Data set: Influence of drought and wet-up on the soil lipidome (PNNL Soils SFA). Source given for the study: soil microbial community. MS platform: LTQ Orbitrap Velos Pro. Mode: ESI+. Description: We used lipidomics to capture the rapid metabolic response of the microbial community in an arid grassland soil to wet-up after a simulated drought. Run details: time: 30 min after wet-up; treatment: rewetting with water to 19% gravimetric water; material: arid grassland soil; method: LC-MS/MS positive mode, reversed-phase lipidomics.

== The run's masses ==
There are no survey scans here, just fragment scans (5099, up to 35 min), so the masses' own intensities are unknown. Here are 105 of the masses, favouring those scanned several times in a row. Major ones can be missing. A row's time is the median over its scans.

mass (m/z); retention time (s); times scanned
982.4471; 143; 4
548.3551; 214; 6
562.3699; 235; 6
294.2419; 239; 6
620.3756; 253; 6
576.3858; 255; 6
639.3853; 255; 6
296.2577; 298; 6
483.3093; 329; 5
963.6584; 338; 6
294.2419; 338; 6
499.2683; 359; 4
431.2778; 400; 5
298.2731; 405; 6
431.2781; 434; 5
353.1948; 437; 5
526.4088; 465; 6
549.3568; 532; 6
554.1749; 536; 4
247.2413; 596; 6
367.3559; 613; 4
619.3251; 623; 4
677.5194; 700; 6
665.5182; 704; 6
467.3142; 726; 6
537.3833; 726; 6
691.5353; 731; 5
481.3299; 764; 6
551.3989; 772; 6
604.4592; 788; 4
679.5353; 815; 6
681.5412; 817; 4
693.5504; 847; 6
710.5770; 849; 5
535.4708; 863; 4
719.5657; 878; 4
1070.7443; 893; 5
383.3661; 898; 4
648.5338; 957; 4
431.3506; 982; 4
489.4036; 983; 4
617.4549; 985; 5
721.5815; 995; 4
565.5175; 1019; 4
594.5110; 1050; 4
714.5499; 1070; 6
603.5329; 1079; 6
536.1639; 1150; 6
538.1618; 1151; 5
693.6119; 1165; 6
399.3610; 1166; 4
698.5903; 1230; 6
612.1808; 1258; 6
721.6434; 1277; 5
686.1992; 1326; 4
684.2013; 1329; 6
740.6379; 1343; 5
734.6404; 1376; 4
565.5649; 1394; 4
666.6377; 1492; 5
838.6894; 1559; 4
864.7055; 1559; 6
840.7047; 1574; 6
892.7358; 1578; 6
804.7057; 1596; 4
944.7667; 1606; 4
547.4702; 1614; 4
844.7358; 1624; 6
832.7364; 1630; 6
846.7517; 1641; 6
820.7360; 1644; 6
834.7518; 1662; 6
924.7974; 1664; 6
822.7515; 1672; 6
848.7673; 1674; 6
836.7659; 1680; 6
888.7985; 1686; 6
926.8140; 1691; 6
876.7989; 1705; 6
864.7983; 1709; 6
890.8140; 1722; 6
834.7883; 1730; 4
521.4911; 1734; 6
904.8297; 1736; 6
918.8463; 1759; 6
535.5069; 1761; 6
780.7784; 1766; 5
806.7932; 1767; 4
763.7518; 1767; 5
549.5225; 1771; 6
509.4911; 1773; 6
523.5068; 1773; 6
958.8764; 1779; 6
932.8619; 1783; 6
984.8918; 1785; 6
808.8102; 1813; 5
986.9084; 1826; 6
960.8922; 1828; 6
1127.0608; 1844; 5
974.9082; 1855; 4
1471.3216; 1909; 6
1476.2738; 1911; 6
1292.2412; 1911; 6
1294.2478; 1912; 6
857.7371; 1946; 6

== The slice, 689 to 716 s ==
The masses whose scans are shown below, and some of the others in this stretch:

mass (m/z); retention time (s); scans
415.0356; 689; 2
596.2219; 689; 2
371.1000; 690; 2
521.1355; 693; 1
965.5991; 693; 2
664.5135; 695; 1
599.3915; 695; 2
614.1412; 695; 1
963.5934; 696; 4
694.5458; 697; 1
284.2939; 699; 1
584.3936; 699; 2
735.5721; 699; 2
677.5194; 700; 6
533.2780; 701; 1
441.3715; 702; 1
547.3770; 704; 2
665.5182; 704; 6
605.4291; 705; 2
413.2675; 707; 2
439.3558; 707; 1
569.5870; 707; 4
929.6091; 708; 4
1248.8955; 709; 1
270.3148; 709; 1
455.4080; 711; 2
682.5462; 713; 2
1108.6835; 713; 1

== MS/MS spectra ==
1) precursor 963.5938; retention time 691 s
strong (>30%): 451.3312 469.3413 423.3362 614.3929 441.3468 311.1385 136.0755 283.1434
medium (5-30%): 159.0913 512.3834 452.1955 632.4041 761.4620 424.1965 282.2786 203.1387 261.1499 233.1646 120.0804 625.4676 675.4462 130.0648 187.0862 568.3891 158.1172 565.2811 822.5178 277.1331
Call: By mass alone: 159.0913 C10H11N2+, 158.1172 C8H16NO2+, 136.0755 C8H10NO+, 130.0648 C9H8N+, 120.0804 C8H10N+. Often a marker: 159.0913 (tryptophan immonium), 136.0755 (tyrosine immonium); isomers are possible.

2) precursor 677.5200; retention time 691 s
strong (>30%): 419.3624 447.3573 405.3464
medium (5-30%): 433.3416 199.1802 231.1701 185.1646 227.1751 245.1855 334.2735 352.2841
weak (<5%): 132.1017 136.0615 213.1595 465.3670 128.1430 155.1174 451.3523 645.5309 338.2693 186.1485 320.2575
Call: Formula candidates: C36H74N2O7P+ 0.23.

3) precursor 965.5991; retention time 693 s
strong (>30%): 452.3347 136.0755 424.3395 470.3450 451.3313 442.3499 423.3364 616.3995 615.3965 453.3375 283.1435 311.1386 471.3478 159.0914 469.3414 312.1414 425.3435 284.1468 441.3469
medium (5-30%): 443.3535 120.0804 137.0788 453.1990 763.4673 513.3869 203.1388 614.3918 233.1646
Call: By mass alone: 159.0914 C10H11N2+, 136.0755 C8H10NO+, 120.0804 C8H10N+. Often a marker: 159.0914 (tryptophan immonium), 136.0755 (tyrosine immonium), 120.0804 (phenylalanine immonium); isomers are possible.

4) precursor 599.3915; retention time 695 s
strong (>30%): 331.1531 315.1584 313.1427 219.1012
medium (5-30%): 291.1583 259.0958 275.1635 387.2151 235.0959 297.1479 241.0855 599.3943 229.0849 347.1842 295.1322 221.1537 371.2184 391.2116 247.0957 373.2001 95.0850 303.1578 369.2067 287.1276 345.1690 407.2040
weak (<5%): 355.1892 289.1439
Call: Best ion formula, uncertain: C36H55O7+. Another ion of the same compound would help confirm this.
Peak formulas, by exact mass:
95.0850 = C7H11+
219.1012 = C13H15O3+
221.1537 = C14H21O2+
229.0849 = C14H13O3+
235.0959 = C13H15O4+
241.0855 = C15H13O3+
247.0957 = C14H15O4+
259.0958 = C15H15O4+
275.1635 = C17H23O3+
287.1276 = C17H19O4+
289.1439 = C17H21O4+
291.1583 = C17H23O4+
295.1322 = C19H19O3+
297.1479 = C19H21O3+
303.1578 = C18H23O4+
313.1427 = C19H21O4+
315.1584 = C19H23O4+
331.1531 = C19H23O5+
345.1690 = C20H25O5+
347.1842 = C20H27O5+
355.1892 = C22H27O4+
369.2067 = C23H29O4+
373.2001 = C22H29O5+
387.2151 = C23H31O5+
391.2116 = C22H31O6+
407.2040 = C22H31O7+
599.3943 = precursor

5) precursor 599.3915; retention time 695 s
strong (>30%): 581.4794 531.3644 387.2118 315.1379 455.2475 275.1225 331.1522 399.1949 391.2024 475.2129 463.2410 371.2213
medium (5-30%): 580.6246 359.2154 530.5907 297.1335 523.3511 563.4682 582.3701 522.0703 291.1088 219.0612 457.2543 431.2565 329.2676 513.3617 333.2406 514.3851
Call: Best ion formula, uncertain: C36H55O7+. Much of the strong signal is not assigned to this ion.

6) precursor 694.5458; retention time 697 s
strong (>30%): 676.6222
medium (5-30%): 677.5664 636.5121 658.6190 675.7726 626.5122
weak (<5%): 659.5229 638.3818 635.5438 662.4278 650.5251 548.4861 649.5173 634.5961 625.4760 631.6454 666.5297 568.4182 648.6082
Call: Likely inorganic or metal-containing ion.

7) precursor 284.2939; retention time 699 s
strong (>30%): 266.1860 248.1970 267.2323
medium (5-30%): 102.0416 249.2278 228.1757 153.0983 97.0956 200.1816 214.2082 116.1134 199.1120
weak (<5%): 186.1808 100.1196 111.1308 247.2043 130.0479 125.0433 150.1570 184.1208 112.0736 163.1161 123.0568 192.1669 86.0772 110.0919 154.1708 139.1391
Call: Best ion formula, uncertain: C18H38NO+. Much of the strong signal is not assigned to this ion.

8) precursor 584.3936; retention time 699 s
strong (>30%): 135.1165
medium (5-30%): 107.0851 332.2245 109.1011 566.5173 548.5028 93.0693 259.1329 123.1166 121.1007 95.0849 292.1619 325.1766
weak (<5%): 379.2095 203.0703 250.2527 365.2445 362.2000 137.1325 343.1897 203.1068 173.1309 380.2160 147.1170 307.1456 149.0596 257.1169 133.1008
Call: By mass alone: 135.1165 C10H15+, 123.1166 C9H15+, 121.1007 C9H13+, 109.1011 C8H13+, 107.0851 C8H11+, 95.0849 C7H11+, 93.0693 C7H9+.

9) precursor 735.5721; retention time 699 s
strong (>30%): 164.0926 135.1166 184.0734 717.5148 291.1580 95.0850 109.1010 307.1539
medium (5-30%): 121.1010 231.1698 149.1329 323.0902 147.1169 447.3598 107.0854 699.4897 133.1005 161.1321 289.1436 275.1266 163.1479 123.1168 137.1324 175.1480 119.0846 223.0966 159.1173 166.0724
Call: By mass alone: 164.0926 C7H10N5+, 163.1479 C12H19+, 161.1321 C12H17+, 147.1169 C11H15+, 137.1324 C10H17+, 135.1166 C10H15+, 133.1005 C10H13+, 123.1168 C9H15+, 121.1010 C9H13+, 119.0846 C9H11+, 109.1010 C8H13+, 107.0854 C8H11+, 95.0850 C7H11+.

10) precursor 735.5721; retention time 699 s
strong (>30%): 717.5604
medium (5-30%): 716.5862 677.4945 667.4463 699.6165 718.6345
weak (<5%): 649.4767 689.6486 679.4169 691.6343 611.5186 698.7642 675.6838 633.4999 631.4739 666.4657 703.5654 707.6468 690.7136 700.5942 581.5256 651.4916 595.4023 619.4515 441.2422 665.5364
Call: Mass differences fit H2O to 717.5604. Formula candidates: C39H79N2O10+ 0.74. If right, neutral C39H78N2O10, [M+H]+. Assuming C39H79N2O10+: fragments: 717.5604 C39H77N2O9+, 677.4945 C35H69N2O10+.

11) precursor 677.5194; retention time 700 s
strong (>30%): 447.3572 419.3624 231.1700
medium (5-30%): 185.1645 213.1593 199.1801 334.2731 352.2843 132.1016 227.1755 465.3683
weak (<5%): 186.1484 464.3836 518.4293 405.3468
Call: By mass alone: 132.1016 C6H14NO2+. Formula candidates: C36H74N2O7P+ 0.18; C38H69N4O6+ 0.12.

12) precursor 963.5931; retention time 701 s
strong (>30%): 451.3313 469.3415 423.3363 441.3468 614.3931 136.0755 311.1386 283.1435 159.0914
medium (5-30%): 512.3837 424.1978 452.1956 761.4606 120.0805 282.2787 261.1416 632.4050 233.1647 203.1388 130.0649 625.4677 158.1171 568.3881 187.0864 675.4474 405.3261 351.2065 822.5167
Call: By mass alone: 159.0914 C10H11N2+, 158.1171 C8H16NO2+, 136.0755 C8H10NO+, 130.0649 C9H8N+, 120.0805 C8H10N+. Often a marker: 159.0914 (tryptophan immonium), 136.0755 (tyrosine immonium); isomers are possible.

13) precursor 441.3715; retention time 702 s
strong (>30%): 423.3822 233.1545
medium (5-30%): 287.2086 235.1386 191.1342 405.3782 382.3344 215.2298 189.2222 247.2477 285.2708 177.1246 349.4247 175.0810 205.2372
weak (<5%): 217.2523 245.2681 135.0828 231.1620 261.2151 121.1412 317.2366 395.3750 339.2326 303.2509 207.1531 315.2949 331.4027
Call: Best ion formula, uncertain: C30H49O2+. A better scan would help confirm this. Much of the strong signal is not assigned to this ion.

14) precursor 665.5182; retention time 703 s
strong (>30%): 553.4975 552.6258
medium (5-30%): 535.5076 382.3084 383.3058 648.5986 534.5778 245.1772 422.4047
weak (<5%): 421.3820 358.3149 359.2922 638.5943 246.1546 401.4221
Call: Ion C37H69N4O6+, likely [M+H]+ of C37H68N4O6; structure open. A better scan would help confirm this.
Peak formulas, by exact mass:
535.5076 = C35H67O3+
553.4975 = C36H63N3O+•

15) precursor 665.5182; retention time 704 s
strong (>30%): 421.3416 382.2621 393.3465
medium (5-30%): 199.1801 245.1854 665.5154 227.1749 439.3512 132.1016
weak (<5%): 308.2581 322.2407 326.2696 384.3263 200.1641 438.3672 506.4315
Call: Ion C37H69N4O6+, likely [M+H]+ of C37H68N4O6; structure open.
Peak formulas, by exact mass:
132.1016 = C6H14NO2+
199.1801 = C11H23N2O+
227.1749 = C12H23N2O2+
245.1854 = C12H25N2O3+
308.2581 = C19H34NO2+
393.3465 = C24H45N2O2+
421.3416 = C25H45N2O3+
439.3512 = C25H47N2O4+
665.5154 = precursor

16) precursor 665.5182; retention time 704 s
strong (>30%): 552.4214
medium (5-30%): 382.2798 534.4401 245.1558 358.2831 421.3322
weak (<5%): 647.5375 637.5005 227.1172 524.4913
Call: Ion C37H69N4O6+, likely [M+H]+ of C37H68N4O6; structure open. A better scan would help confirm this.
Peak formulas, by exact mass:
358.2831 = C22H36N3O+
382.2798 = C21H38N2O4+•
534.4401 = C35H56N3O+
552.4214 = C30H56N4O5+•

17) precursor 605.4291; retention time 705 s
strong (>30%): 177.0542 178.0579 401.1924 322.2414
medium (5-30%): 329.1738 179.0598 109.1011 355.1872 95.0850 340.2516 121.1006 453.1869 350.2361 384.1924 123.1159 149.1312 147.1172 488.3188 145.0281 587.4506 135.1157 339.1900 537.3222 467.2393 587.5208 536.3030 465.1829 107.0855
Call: By mass alone: 147.1172 C11H15+, 135.1157 C10H15+, 123.1159 C9H15+, 121.1006 C9H13+, 109.1011 C8H13+, 107.0855 C8H11+, 95.0850 C7H11+.

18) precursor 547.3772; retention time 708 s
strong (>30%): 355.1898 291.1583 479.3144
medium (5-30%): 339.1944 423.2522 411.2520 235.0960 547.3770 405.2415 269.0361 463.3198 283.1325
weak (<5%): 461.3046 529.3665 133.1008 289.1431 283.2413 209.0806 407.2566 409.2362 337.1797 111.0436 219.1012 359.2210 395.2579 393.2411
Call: Best ion formula, uncertain: C36H51O4+. Another ion of the same compound would help confirm this.
Peak formulas, by exact mass:
133.1008 = C10H13+
235.0960 = C13H15O4+
283.1325 = C18H19O3+
291.1583 = C17H23O4+
339.1944 = C22H27O3+
355.1898 = C22H27O4+
405.2415 = C27H33O3+
411.2520 = C26H35O4+
423.2522 = C27H35O4+
461.3046 = C31H41O3+ (loss of C5H10O)
463.3198 = C31H43O3+ (loss of C5H8O)
479.3144 = C31H43O4+ (loss of C5H8)
529.3665 = C36H49O3+ (loss of H2O)
547.3770 = precursor

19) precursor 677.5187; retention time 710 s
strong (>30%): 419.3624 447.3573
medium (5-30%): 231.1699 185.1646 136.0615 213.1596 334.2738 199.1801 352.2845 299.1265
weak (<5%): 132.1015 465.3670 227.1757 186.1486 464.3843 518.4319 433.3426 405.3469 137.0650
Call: By mass alone: 136.0615 C5H6N5+. Often a marker: 136.0615 (protonated adenine); isomers are possible. Formula candidates: C38H69N4O6+ 0.14.

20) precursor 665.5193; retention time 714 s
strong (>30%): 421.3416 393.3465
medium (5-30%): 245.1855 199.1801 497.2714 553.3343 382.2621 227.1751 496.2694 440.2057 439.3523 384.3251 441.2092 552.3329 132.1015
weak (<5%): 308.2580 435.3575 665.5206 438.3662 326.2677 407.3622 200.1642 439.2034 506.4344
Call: Ion C37H69N4O6+, likely [M+H]+ of C37H68N4O6; structure open.
Peak formulas, by exact mass:
132.1015 = C6H14NO2+
199.1801 = C11H23N2O+
227.1751 = C12H23N2O2+
245.1855 = C12H25N2O3+
308.2580 = C19H34NO2+
384.3251 = C26H42NO+
393.3465 = C24H45N2O2+
421.3416 = C25H45N2O3+
435.3575 = C26H47N2O3+
439.3523 = C25H47N2O4+
665.5206 = precursor

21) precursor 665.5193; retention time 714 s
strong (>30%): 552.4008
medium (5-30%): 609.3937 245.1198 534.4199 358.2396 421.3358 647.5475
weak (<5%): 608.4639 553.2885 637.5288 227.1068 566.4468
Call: Best ion formula, uncertain: C37H69N4O6+. A better scan would help confirm this.
Peak formulas, by exact mass:
245.1198 = C18H15N+•
421.3358 = C20H45N4O5+
552.4008 = C30H54N3O6+

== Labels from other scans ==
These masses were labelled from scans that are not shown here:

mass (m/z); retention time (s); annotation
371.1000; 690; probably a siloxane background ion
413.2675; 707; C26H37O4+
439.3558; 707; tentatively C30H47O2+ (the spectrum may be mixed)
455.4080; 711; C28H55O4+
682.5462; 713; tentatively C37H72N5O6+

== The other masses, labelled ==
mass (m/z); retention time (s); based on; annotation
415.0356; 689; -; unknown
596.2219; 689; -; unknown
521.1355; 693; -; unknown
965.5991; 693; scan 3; unknown
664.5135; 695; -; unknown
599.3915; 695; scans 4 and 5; tentatively C36H55O7+
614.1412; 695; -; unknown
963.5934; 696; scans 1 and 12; unknown
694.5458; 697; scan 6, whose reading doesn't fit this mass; unknown
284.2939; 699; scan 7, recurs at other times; tentatively C18H38NO+ (the spectrum may be mixed) (perhaps background, or a peak's tail)
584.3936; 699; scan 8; unknown
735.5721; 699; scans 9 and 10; unknown
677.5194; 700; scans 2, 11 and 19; unknown
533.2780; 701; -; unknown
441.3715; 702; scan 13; tentatively C30H49O2+ (the spectrum may be mixed)
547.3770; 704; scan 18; tentatively C36H51O4+
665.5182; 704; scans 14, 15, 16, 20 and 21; probably C37H68N4O6 [M+H]+
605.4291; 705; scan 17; unknown
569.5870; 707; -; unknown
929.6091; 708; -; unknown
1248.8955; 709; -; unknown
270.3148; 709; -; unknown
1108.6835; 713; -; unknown